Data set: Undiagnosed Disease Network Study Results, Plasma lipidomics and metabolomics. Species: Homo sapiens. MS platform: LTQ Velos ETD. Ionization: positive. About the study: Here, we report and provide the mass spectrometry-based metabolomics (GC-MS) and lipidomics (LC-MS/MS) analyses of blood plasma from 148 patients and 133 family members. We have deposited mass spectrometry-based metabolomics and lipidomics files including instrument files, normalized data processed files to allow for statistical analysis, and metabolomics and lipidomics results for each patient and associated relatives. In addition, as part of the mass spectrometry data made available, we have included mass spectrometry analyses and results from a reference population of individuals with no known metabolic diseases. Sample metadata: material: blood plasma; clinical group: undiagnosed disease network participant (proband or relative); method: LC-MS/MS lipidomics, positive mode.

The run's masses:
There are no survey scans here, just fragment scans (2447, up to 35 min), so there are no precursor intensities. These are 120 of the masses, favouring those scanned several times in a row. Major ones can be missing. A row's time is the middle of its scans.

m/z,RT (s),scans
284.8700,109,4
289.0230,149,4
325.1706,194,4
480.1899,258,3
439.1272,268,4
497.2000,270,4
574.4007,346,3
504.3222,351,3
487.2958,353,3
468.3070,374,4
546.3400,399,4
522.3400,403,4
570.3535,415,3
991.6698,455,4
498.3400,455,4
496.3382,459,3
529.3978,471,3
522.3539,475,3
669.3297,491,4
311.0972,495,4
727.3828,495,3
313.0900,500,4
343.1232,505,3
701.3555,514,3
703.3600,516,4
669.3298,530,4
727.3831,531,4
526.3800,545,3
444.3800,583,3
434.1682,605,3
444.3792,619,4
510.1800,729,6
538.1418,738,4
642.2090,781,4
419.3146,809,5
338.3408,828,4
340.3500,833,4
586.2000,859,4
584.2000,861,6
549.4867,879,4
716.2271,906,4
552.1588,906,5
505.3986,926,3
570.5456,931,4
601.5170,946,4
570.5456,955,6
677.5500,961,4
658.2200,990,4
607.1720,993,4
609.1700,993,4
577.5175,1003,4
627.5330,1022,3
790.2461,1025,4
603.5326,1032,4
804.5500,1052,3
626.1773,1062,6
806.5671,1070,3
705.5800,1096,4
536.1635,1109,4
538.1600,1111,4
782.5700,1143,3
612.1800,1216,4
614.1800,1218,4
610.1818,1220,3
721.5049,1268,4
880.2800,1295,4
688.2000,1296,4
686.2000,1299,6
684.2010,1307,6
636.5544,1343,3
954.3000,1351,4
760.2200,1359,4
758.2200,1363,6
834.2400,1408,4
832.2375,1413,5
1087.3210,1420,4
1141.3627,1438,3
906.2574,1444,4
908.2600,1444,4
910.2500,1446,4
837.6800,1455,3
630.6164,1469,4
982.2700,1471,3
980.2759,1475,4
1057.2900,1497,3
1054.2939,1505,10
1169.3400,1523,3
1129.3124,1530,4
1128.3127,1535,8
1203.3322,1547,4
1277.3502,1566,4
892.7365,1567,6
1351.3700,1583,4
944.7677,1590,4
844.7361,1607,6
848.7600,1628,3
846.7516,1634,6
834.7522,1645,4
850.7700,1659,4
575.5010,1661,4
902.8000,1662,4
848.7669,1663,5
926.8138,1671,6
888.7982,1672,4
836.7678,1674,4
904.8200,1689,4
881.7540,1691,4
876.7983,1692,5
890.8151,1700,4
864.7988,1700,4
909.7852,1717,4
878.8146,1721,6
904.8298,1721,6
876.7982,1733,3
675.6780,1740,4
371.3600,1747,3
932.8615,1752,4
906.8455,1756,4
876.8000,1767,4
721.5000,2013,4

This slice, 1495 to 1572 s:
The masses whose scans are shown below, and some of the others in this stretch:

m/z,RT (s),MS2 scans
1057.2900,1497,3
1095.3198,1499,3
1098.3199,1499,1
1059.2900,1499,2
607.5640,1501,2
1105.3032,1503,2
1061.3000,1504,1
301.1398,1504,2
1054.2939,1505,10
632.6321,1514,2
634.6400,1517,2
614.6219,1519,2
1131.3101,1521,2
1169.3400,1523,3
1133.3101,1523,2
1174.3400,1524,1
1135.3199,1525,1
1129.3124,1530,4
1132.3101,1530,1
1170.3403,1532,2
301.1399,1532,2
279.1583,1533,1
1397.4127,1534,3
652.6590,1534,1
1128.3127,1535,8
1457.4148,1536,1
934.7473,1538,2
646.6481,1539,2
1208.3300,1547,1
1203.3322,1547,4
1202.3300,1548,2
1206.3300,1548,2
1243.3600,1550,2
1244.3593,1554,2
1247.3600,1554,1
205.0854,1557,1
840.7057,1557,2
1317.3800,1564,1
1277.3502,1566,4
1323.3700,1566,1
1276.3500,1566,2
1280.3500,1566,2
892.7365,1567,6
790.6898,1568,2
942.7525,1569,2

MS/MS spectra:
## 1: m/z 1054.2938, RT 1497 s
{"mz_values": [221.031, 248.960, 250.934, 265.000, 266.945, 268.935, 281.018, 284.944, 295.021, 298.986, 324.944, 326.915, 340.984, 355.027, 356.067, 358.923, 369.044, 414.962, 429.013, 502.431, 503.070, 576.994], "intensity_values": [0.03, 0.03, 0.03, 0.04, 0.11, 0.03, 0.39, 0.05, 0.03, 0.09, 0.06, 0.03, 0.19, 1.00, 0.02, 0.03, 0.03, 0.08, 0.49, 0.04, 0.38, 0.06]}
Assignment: Reads as siloxane background ion. This scan alone may not settle the call. (p = 0.93)

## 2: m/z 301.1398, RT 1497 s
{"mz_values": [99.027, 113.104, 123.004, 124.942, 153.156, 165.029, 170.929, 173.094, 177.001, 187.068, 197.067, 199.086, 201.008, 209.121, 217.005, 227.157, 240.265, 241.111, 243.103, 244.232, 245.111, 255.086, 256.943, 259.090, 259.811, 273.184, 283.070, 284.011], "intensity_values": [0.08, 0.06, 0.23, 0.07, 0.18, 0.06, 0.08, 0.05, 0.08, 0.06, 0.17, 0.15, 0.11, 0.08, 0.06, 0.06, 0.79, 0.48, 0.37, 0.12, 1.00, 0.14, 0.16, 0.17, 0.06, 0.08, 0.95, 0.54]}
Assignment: Composition C16H22NaO4+; not identified further. This ion alone may not settle the call.

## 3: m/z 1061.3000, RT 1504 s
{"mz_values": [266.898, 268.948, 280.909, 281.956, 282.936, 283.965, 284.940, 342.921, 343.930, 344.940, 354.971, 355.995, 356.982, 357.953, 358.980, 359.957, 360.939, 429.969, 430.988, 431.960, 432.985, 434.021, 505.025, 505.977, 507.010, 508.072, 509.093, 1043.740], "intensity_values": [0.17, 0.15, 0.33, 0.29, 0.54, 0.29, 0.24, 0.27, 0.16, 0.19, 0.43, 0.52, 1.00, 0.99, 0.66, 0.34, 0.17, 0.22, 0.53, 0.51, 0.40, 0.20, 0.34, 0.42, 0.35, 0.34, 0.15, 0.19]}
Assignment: Reads as siloxane background ion. This scan alone may not settle the call. (p = 0.93)

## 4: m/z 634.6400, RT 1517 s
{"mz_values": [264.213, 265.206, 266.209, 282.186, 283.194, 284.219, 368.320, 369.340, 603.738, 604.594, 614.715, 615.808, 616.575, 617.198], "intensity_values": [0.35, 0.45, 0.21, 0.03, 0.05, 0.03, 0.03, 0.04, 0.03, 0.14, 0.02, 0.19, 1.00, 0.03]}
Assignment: Reads as inorganic or metal-containing ion. (p = 0.80)

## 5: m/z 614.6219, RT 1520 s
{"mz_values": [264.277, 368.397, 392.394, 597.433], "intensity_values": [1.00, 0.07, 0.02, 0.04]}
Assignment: Best ion formula, uncertain: C42H80NO+. This ion alone may not settle the call. Much of the strong signal is not assigned to this ion.

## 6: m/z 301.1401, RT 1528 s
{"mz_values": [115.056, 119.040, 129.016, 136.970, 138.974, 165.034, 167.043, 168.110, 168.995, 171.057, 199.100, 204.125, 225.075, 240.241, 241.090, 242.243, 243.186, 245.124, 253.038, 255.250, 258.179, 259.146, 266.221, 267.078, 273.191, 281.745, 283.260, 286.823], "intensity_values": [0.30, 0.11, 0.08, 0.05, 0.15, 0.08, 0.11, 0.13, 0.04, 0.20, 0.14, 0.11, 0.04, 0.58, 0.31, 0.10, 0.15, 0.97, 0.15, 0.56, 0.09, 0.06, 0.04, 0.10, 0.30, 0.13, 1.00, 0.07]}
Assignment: Best ion formula, uncertain: C16H22NaO4+. This scan alone may not settle the call.

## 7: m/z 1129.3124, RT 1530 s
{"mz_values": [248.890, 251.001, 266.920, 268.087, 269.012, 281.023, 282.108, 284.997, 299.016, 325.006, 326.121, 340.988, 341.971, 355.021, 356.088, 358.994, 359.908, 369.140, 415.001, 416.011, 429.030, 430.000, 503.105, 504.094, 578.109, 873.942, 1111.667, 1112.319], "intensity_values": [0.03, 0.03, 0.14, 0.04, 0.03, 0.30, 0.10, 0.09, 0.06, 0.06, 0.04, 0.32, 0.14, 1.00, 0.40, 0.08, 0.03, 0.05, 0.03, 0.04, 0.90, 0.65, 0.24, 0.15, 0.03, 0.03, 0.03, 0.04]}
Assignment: Reads as siloxane background ion. This scan alone may not settle the call. (p = 0.93)

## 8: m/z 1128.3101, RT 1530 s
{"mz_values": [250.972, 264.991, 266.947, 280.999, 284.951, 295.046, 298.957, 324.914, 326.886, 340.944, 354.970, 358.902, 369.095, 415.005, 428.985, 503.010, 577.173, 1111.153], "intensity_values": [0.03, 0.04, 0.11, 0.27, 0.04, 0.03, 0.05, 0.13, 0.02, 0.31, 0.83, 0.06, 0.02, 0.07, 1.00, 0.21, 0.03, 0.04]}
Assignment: Reads as siloxane background ion. This scan alone may not settle the call. (p = 0.93)

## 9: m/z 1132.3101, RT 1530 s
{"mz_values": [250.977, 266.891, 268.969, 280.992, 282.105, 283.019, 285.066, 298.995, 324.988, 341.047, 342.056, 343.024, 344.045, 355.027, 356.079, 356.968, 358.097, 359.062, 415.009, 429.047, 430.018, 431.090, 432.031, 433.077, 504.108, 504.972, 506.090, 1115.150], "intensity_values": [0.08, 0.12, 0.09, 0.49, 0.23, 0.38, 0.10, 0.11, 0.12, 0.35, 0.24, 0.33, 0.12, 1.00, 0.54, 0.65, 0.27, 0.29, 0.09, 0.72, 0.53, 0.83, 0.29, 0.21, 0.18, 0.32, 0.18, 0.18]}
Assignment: Reads as siloxane background ion. This scan alone may not settle the call. (p = 0.93)

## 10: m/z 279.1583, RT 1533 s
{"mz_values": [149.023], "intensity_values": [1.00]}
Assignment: C16H23O4+; most likely C16H22O4 as [M+H]+. No structure assigned. (p = 0.79). Class: Benzene and substituted derivatives.
Fragment ions:
149.023 = C8H5O3+
Ranked candidates for C16H22O4 [M+H]+:
Dibutyl phthalate, CCCCOC(=O)c1ccccc1C(=O)OCCCC (27%)
Diisobutyl phthalate, CC(C)COC(=O)c1ccccc1C(=O)OCC(C)C (8%)
Octyl hydrogen phthalate, CCCCCCCCOC(=O)c1ccccc1C(=O)O (7%)
other (58%)

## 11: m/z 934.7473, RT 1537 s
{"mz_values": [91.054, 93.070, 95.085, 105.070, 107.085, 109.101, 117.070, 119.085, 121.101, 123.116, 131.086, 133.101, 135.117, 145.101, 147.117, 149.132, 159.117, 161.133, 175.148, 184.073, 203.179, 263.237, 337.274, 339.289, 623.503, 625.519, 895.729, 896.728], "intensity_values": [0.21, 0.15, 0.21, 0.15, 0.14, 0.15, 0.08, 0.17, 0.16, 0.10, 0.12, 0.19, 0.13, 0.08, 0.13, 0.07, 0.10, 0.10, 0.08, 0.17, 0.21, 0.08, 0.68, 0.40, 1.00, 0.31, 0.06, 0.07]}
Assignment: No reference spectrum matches. No formula scored well. By mass alone: 161.133 C12H17+, 159.117 C12H15+, 149.132 C11H17+, 147.117 C11H15+, 145.101 C11H13+, 135.117 C10H15+, 133.101 C10H13+, 131.086 C10H11+, 123.116 C9H15+, 121.101 C9H13+, 119.085 C9H11+, 117.070 C9H9+, 109.101 C8H13+, 107.085 C8H11+, 105.070 C8H9+, 95.085 C7H11+, 93.070 C7H9+, 91.054 C7H7+.

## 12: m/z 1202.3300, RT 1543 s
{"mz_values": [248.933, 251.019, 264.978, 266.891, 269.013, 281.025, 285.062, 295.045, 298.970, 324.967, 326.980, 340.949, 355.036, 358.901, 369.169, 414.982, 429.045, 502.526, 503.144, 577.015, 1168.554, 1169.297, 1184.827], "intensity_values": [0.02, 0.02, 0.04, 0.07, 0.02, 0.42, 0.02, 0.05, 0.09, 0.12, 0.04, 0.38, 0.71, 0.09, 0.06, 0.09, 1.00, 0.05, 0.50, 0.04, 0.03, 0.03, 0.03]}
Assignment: Reads as siloxane background ion. This scan alone may not settle the call. (p = 0.93)

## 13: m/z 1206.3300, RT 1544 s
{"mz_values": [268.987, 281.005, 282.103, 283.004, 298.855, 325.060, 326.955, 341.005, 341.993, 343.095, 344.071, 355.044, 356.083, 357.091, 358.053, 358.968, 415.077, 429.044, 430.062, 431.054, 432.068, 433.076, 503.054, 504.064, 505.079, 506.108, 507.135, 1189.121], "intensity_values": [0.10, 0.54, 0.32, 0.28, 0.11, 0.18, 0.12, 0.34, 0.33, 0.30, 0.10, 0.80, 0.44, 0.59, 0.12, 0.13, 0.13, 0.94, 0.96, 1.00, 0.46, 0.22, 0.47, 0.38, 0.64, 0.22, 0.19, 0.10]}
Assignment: Reads as siloxane background ion. This scan alone may not settle the call. (p = 0.93)

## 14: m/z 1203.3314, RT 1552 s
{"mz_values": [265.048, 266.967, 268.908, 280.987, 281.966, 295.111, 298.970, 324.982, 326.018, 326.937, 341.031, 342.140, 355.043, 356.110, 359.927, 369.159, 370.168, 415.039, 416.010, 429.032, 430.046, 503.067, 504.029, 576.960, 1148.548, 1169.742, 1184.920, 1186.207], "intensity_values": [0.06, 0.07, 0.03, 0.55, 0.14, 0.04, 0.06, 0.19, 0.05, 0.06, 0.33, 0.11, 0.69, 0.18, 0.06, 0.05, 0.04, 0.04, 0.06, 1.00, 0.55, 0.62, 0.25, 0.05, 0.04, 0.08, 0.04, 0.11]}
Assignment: Reads as siloxane background ion. This scan alone may not settle the call. (p = 0.93)

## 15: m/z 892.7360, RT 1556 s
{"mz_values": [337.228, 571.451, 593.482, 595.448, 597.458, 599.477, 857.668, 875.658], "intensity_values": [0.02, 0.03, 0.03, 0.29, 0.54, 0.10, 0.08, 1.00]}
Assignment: Composition C57H98NO6+; not identified further. This scan alone may not settle the call. Much of the strong signal is not assigned to this ion.

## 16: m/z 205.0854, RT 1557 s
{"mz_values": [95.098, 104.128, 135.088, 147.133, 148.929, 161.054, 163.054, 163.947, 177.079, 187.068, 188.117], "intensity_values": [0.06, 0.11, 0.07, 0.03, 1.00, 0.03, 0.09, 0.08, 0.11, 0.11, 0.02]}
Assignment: Composition C12H13O3+; not identified further. This scan alone may not settle the call. Much of the strong signal is not assigned to this ion.

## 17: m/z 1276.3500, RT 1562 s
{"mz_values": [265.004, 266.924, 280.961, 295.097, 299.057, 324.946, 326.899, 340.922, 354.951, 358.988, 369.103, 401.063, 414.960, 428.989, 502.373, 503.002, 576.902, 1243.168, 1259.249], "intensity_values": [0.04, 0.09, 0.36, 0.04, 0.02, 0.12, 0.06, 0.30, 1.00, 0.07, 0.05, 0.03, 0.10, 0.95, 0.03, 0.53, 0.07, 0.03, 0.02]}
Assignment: Reads as siloxane background ion. This scan alone may not settle the call. (p = 0.93)

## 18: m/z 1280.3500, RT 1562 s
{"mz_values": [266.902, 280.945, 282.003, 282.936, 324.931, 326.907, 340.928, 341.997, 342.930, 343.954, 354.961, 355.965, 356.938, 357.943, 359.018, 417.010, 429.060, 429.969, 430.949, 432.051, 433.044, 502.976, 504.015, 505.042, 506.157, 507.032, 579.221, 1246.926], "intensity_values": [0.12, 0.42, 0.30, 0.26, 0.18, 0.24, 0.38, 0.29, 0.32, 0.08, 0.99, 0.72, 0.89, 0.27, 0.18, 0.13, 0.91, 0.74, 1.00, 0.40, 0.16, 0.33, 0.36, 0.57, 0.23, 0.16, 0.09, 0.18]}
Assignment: Reads as siloxane background ion. This scan alone may not settle the call. (p = 0.93)

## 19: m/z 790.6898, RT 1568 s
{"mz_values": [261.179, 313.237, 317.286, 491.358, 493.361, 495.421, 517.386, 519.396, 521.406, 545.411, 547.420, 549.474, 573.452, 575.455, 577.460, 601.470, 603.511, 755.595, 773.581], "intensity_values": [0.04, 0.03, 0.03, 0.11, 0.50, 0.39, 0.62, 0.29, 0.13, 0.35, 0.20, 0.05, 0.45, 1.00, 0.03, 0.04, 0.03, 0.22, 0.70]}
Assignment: Best ion formula, uncertain: C49H92NO6+. Much of the strong signal is not assigned to this ion.

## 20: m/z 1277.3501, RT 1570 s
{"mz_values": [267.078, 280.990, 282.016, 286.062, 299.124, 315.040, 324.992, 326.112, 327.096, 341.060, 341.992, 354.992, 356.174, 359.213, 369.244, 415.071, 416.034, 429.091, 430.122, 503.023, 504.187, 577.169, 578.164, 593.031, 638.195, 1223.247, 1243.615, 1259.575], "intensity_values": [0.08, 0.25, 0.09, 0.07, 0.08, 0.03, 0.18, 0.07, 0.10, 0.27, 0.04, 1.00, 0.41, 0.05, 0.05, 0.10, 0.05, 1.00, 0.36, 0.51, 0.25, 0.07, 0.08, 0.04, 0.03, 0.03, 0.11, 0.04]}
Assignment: Reads as siloxane background ion. This scan alone may not settle the call. (p = 0.93)

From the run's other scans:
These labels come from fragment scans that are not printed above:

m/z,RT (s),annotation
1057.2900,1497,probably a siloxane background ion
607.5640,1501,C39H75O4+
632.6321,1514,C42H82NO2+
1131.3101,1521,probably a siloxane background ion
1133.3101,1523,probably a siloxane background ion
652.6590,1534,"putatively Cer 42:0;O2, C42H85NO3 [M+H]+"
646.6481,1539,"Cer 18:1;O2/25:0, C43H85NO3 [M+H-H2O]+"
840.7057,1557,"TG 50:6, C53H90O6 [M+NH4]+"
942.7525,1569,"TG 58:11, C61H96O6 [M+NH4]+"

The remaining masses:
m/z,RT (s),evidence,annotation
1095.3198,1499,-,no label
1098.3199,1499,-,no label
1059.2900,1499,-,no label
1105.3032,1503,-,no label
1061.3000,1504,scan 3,probably a siloxane background ion
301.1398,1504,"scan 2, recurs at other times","probably C16H22NaO4+ (perhaps background, or a peak's tail)"
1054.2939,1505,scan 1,probably a siloxane background ion
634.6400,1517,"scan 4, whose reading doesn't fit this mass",no label
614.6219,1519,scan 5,tentatively C42H80NO+ (the spectrum may be mixed)
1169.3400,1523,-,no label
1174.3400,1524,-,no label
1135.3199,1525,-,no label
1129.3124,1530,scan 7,probably a siloxane background ion
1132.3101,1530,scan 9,probably a siloxane background ion
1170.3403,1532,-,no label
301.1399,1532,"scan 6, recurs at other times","tentatively C16H22NaO4+ (perhaps background, or a peak's tail)"
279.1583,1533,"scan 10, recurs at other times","probably C16H22O4 [M+H]+ (perhaps background, or a peak's tail)"
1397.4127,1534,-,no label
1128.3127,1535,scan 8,probably a siloxane background ion
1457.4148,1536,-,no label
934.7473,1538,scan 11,no label
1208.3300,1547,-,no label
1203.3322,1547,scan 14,probably a siloxane background ion
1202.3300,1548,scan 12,probably a siloxane background ion
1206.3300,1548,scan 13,probably a siloxane background ion
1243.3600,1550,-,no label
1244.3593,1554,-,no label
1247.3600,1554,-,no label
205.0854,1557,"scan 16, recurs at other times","probably C12H13O3+ (the spectrum may be mixed) (perhaps background, or a peak's tail)"
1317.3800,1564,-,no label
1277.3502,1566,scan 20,probably a siloxane background ion
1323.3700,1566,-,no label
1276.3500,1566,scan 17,probably a siloxane background ion
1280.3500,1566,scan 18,probably a siloxane background ion
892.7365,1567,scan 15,probably C57H98NO6+ (the spectrum may be mixed)
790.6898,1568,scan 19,tentatively C49H92NO6+ (the spectrum may be mixed)